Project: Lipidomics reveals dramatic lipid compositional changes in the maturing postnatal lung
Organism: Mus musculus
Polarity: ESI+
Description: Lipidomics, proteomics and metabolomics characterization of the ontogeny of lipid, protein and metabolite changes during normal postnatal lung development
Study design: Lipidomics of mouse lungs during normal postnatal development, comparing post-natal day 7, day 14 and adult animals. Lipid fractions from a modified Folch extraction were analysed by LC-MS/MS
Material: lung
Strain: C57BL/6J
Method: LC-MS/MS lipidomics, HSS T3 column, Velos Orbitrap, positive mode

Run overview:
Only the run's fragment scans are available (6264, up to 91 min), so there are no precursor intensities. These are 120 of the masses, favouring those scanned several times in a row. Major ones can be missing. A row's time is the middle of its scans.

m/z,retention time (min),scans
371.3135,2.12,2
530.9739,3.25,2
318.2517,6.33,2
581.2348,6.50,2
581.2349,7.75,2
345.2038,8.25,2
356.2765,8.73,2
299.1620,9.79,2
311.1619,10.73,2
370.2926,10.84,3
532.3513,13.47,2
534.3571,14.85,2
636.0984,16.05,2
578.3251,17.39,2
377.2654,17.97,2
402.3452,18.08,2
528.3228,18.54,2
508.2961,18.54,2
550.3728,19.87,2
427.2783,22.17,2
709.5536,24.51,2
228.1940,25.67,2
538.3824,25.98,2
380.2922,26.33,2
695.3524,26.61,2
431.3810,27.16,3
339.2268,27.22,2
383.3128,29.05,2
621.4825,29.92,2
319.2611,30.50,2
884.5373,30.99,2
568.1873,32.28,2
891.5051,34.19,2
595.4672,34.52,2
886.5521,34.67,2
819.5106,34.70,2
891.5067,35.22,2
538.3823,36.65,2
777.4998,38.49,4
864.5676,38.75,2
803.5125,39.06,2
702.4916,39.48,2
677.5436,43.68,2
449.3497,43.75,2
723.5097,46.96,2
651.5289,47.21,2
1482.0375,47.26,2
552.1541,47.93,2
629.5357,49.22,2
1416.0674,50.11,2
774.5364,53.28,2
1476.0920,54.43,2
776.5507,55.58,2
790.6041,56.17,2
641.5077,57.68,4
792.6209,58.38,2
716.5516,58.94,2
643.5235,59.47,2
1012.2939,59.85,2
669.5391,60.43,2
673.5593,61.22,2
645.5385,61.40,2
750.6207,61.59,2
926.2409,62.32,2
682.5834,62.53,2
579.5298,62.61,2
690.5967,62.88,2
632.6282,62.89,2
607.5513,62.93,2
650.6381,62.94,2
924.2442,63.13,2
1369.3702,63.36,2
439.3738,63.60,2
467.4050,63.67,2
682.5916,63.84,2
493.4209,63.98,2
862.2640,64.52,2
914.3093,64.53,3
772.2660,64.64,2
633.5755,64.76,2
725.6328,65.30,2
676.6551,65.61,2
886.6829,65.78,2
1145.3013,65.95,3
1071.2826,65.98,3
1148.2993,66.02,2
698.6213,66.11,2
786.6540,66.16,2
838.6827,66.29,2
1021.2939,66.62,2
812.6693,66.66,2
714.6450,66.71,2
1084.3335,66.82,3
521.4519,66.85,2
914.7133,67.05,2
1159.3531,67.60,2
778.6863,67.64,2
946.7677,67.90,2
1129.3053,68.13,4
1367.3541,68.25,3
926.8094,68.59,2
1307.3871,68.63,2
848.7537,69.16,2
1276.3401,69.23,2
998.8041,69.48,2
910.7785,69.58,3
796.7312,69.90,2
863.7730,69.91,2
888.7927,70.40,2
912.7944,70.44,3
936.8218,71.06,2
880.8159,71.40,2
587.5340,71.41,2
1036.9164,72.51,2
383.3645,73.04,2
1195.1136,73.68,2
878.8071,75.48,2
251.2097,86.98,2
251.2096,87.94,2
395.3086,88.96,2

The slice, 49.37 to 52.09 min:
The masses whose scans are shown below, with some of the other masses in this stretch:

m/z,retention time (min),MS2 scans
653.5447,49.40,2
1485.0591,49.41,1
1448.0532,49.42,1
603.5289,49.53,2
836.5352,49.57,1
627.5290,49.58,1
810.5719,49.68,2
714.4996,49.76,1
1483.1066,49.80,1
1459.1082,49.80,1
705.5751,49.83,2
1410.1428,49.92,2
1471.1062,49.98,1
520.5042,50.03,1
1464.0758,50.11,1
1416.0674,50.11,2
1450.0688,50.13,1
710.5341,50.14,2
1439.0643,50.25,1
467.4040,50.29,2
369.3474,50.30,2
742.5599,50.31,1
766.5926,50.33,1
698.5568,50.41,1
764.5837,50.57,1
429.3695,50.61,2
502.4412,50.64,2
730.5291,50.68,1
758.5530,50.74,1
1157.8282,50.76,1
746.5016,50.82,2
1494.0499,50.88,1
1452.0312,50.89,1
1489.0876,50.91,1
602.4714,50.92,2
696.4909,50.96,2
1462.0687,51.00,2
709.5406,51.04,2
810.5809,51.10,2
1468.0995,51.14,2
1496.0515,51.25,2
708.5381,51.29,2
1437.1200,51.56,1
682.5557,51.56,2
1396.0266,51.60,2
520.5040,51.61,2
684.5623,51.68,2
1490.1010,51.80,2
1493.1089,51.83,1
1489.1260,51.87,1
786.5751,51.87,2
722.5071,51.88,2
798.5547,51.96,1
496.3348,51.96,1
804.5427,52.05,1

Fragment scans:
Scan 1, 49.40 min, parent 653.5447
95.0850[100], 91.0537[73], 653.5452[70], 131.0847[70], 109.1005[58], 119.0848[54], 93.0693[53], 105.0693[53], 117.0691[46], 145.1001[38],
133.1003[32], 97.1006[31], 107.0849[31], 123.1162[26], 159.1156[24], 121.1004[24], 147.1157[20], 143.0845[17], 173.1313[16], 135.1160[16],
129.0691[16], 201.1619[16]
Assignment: Ion formula C43H73O4+; adduct and structure open. Confidence 0.98. Class: Glycerolipids.
Peak assignments: 91.0537 C7H7+ | 93.0693 C7H9+ | 95.0850 C7H11+ | 97.1006 C7H13+ | 105.0693 C8H9+ | 107.0849 C8H11+ | 109.1005 C8H13+ | 117.0691 C9H9+ | 119.0848 C9H11+ | 121.1004 C9H13+ | 123.1162 C9H15+ | 129.0691 C10H9+ | 131.0847 C10H11+ | 133.1003 C10H13+ | 135.1160 C10H15+ | 143.0845 C11H11+ | 145.1001 C11H13+ | 147.1157 C11H15+ | 159.1156 C12H15+ | 173.1313 C13H17+ | 201.1619 C15H21+ | 653.5452 precursor

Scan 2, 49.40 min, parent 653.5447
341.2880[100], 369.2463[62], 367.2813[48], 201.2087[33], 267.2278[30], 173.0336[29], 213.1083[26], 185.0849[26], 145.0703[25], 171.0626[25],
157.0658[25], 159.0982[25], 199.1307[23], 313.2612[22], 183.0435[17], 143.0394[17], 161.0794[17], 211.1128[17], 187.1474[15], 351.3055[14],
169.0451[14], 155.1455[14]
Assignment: Ion formula C43H73O4+; adduct and structure open. This scan alone may not settle the call. Much of the strong signal is not assigned to this ion.

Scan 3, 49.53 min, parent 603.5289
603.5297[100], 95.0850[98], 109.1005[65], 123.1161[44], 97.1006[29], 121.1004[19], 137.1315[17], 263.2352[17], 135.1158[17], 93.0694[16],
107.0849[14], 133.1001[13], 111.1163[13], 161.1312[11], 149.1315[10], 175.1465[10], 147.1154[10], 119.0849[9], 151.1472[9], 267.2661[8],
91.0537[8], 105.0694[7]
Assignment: C39H71O4+; most likely C39H72O5 as [M+H-H2O]+. No structure assigned. Confidence 0.92.
Peak assignments: 91.0537 C7H7+ | 93.0694 C7H9+ | 95.0850 C7H11+ | 97.1006 C7H13+ | 105.0694 C8H9+ | 107.0849 C8H11+ | 109.1005 C8H13+ | 111.1163 C8H15+ | 119.0849 C9H11+ | 121.1004 C9H13+ | 123.1161 C9H15+ | 133.1001 C10H13+ | 135.1158 C10H15+ | 137.1315 C10H17+ | 147.1154 C11H15+ | 149.1315 C11H17+ | 151.1472 C11H19+ | 161.1312 C12H17+ | 175.1465 C13H19+ | 263.2352 C18H31O+ | 267.2661 C18H35O+ | 603.5297 precursor

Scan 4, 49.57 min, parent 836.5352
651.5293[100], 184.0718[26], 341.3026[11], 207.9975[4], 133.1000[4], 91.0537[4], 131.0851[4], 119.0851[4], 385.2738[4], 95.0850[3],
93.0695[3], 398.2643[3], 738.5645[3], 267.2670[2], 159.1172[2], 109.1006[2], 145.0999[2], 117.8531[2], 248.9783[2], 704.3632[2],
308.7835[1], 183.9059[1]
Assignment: [M+H]+ of PS 40:6, C46H78NO10P (rule-based lipid annotation).
Peak assignments: 133.1000 C10H13+ | 341.3026 C21H41O3+

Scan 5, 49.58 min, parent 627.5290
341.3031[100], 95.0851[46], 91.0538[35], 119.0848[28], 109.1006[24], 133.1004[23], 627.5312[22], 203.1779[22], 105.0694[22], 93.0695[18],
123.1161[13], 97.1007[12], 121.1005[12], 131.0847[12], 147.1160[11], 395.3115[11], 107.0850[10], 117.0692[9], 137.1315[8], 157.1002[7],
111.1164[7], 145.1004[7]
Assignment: C41H71O4+; most likely C41H72O5 as [M+H-H2O]+. No structure assigned. Confidence 0.95.
Peak assignments: 91.0538 C7H7+ | 93.0695 C7H9+ | 95.0851 C7H11+ | 97.1007 C7H13+ | 105.0694 C8H9+ | 107.0850 C8H11+ | 109.1006 C8H13+ | 111.1164 C8H15+ | 117.0692 C9H9+ | 119.0848 C9H11+ | 121.1005 C9H13+ | 123.1161 C9H15+ | 131.0847 C10H11+ | 133.1004 C10H13+ | 137.1315 C10H17+ | 145.1004 C11H13+ | 147.1160 C11H15+ | 157.1002 C12H13+ | 203.1779 C15H23+ | 341.3031 C21H41O3+ | 395.3115 C24H43O4+ | 627.5312 precursor

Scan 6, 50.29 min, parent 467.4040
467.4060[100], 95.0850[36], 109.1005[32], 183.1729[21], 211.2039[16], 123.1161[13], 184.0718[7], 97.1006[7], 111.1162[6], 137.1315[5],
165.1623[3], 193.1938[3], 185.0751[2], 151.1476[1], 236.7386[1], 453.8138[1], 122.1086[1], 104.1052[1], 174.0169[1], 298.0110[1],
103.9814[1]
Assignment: Tentative composition C29H55O4+.
Peak assignments: 95.0850 C7H11+ | 97.1006 C7H13+ | 109.1005 C8H13+ | 111.1162 C8H15+ | 123.1161 C9H15+ | 137.1315 C10H17+ | 165.1623 C12H21+ | 183.1729 C12H23O+ | 193.1938 C14H25+ | 211.2039 C14H27O+ | 467.4060 precursor

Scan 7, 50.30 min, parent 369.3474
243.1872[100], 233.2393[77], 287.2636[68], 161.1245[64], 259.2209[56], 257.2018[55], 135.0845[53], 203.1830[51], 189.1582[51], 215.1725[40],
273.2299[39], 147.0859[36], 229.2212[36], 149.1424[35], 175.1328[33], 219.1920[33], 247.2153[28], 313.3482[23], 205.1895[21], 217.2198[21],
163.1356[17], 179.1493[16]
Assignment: Ion formula C27H45+; adduct and structure open. This scan alone may not settle the call. Much of the strong signal is not assigned to this ion.

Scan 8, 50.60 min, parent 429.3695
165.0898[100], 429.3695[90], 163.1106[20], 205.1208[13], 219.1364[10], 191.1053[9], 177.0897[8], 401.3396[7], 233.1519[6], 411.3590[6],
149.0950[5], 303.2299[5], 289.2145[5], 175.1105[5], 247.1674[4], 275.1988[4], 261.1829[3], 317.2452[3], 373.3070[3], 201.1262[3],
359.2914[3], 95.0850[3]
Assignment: Ion formula C29H49O2+; adduct and structure open. Confidence 0.98.
Peak assignments: 149.0950 C10H13O+ | 163.1106 C11H15O+ | 165.0898 C10H13O2+ | 175.1105 C12H15O+ | 177.0897 C11H13O2+ | 191.1053 C12H15O2+ | 205.1208 C13H17O2+ | 219.1364 C14H19O2+ | 233.1519 C15H21O2+ (C14H28 lost) | 289.2145 C19H29O2+ (C10H20 lost) | 303.2299 C20H31O2+ (C9H18 lost) | 401.3396 C27H45O2+ (C2H4 lost) | 411.3590 C29H47O+ (H2O lost) | 429.3695 precursor

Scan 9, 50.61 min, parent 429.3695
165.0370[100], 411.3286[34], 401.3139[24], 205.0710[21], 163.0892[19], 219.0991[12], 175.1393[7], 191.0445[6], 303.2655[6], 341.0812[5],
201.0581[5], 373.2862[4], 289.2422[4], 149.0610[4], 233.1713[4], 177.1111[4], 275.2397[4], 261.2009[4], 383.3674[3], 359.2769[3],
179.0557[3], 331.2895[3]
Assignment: Ion formula C29H49O2+; adduct and structure open. This scan alone may not settle the call. Much of the strong signal is not assigned to this ion.

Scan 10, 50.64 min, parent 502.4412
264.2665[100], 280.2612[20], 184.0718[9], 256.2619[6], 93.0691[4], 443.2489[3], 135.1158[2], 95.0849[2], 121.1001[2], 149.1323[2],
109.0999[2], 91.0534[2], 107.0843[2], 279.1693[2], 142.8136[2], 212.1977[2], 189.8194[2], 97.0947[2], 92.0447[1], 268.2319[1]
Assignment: Tentative composition C29H60NO5+. Confidence 0.54.
Peak assignments: 256.2619 C16H34NO+ | 264.2665 C18H34N+

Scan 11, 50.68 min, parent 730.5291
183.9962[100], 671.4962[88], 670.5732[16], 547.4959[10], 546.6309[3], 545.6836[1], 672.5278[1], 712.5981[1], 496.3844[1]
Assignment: Ranked ion formulas (unconfirmed): C38H78NNaO8P+ 0.45.

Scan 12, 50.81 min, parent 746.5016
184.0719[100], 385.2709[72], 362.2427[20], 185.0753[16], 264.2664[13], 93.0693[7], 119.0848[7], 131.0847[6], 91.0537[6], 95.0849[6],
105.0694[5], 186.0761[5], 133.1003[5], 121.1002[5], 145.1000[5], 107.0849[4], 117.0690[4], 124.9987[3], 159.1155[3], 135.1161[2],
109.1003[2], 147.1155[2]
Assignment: Formula only (level 4): ion C43H73NO7P+; adduct uncertain.
Peak assignments: 91.0537 C7H7+ | 93.0693 C7H9+ | 95.0849 C7H11+ | 105.0694 C8H9+ | 107.0849 C8H11+ | 119.0848 C9H11+ | 121.1002 C9H13+ | 131.0847 C10H11+ | 133.1003 C10H13+ | 145.1000 C11H13+ | 184.0719 C5H15NO4P+ | 264.2664 C18H34N+ | 362.2427 C18H37NO4P+

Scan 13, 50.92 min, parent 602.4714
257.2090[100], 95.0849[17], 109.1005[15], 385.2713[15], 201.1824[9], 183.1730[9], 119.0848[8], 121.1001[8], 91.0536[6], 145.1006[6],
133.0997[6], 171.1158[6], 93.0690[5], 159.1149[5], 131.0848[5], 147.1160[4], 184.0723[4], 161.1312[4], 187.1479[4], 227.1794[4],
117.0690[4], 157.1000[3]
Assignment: Tentative composition C37H64NO5+.
Peak assignments: 91.0536 C7H7+ | 93.0690 C7H9+ | 95.0849 C7H11+ | 109.1005 C8H13+ | 119.0848 C9H11+ | 121.1001 C9H13+ | 131.0848 C10H11+ | 133.0997 C10H13+ | 145.1006 C11H13+ | 147.1160 C11H15+ | 159.1149 C12H15+ | 171.1158 C13H15+ | 183.1730 C12H23O+ | 257.2090 C15H29O3+ | 385.2713 C25H37O3+

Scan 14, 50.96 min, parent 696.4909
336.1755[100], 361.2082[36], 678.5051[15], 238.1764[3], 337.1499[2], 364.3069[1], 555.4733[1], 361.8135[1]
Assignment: Ion formula C39H71NO7P+; adduct and structure open. This scan alone may not settle the call.

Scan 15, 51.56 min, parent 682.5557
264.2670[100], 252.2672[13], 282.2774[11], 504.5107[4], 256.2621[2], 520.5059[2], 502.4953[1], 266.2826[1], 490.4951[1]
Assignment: A weak lead: HexCer 34:1;O2, C40H77NO8, [M+H-H2O]+. Confidence 0.59.
Peak assignments: 252.2672 C17H34N+ | 264.2670 C18H34N+ | 282.2774 C18H36NO+

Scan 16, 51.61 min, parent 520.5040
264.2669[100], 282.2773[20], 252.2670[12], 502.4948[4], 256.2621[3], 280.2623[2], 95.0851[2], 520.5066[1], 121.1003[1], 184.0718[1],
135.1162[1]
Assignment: [M+H-H2O]+ of Cer 18:1;O2/16:0, C34H67NO3 (rule-based lipid annotation).
Peak assignments: 252.2670 C17H34N+ | 264.2669 C18H34N+ | 282.2773 C18H36NO+ | 520.5066 precursor

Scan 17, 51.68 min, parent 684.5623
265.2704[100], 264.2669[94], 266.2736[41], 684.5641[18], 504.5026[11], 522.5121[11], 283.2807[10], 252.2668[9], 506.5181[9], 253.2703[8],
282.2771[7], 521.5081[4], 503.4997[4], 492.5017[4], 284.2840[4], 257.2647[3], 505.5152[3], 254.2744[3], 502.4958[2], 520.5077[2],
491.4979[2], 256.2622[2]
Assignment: Tentative composition C40H79NO5P+. This ion alone may not settle the call. Much of the strong signal is not assigned to this ion.

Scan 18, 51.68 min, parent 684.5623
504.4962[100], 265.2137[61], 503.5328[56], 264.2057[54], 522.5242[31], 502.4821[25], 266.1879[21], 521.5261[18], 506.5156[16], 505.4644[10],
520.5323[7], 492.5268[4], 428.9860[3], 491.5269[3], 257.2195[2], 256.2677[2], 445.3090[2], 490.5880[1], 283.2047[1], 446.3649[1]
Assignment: Tentative composition C40H79NO5P+. This ion alone may not settle the call.

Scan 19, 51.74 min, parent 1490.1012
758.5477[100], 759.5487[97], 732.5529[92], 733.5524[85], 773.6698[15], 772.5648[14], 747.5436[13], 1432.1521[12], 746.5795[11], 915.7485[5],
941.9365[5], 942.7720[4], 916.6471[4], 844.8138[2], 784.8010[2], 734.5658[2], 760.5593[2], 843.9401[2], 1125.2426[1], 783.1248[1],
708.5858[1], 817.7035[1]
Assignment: Tentative composition C80H160N2NaO16P2+. This ion alone may not settle the call. Much of the strong signal is not assigned to this ion.

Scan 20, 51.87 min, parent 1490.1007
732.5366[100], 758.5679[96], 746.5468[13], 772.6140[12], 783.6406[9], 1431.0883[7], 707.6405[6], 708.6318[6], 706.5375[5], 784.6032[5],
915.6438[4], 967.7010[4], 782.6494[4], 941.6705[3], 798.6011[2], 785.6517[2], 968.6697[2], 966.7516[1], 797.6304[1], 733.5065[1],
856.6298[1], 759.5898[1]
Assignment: Tentative composition C80H160N2NaO16P2+. This ion alone may not settle the call. Much of the strong signal is not assigned to this ion.

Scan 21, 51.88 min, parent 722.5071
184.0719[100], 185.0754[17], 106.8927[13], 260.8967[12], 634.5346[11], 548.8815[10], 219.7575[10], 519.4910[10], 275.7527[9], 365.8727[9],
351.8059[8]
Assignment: Tentative composition C41H73NO7P+. Confidence 0.74. Class: Glycerophospholipids.
Peak assignments: 184.0719 C5H15NO4P+ | 519.4910 C38H63+

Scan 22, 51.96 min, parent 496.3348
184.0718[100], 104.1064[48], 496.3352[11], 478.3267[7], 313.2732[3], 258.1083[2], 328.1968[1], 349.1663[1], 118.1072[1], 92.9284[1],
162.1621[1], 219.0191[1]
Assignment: [M+H]+ of LPC 16:0, C24H50NO7P (rule-based lipid annotation).
Peak assignments: 104.1064 C5H14NO+ | 184.0718 C5H15NO4P+ | 478.3267 C24H49NO6P+ (H2O lost) | 496.3352 precursor

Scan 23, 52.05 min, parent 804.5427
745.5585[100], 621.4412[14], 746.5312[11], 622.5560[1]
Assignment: Tentative composition C44H80NNaO8P+. This scan alone may not settle the call.

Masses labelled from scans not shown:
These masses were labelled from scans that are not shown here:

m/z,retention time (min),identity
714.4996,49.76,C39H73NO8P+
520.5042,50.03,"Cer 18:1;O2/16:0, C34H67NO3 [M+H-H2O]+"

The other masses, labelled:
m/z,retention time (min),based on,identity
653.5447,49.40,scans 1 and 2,C43H73O4+
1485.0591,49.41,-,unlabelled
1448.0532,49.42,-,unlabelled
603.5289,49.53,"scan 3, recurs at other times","probably C39H72O5 [M+H-H2O]+ (perhaps background, or a peak's tail)"
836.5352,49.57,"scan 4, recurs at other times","PS 40:6, C46H78NO10P [M+H]+ (perhaps background, or a peak's tail)"
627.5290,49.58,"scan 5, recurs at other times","probably C41H72O5 [M+H-H2O]+ (perhaps background, or a peak's tail)"
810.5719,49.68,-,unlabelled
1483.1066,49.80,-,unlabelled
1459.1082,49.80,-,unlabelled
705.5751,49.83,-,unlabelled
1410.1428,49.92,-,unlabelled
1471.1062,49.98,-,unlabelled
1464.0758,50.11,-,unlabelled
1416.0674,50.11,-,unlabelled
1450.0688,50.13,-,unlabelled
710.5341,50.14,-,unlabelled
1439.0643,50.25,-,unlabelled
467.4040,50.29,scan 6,tentatively C29H55O4+
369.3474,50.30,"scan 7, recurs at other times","probably C27H45+ (the spectrum may be mixed) (perhaps background, or a peak's tail)"
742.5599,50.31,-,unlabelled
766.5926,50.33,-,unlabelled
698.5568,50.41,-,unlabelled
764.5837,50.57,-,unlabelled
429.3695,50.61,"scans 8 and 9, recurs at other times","C29H49O2+ (perhaps background, or a peak's tail)"
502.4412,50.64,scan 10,tentatively C29H60NO5+
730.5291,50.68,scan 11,unlabelled
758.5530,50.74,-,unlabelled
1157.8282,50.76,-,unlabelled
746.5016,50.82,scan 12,C43H73NO7P+
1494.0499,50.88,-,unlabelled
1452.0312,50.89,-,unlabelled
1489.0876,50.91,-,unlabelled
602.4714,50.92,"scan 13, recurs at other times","tentatively C37H64NO5+ (perhaps background, or a peak's tail)"
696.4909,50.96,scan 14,probably C39H71NO7P+
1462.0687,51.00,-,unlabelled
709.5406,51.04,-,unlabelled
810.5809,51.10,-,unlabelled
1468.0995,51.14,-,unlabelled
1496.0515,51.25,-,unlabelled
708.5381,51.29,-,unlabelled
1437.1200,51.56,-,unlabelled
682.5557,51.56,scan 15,"tentatively HexCer 34:1;O2, C40H77NO8 [M+H-H2O]+"
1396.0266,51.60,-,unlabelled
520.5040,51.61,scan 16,"Cer 18:1;O2/16:0, C34H67NO3 [M+H-H2O]+"
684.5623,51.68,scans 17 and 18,tentatively C40H79NO5P+ (the spectrum may be mixed)
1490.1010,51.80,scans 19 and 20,tentatively C80H160N2NaO16P2+ (the spectrum may be mixed)
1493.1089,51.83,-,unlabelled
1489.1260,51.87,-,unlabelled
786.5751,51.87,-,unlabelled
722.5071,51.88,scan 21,tentatively C41H73NO7P+
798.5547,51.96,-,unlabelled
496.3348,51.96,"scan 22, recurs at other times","LPC 16:0, C24H50NO7P [M+H]+ (perhaps background, or a peak's tail)"
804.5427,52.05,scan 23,tentatively C44H80NNaO8P+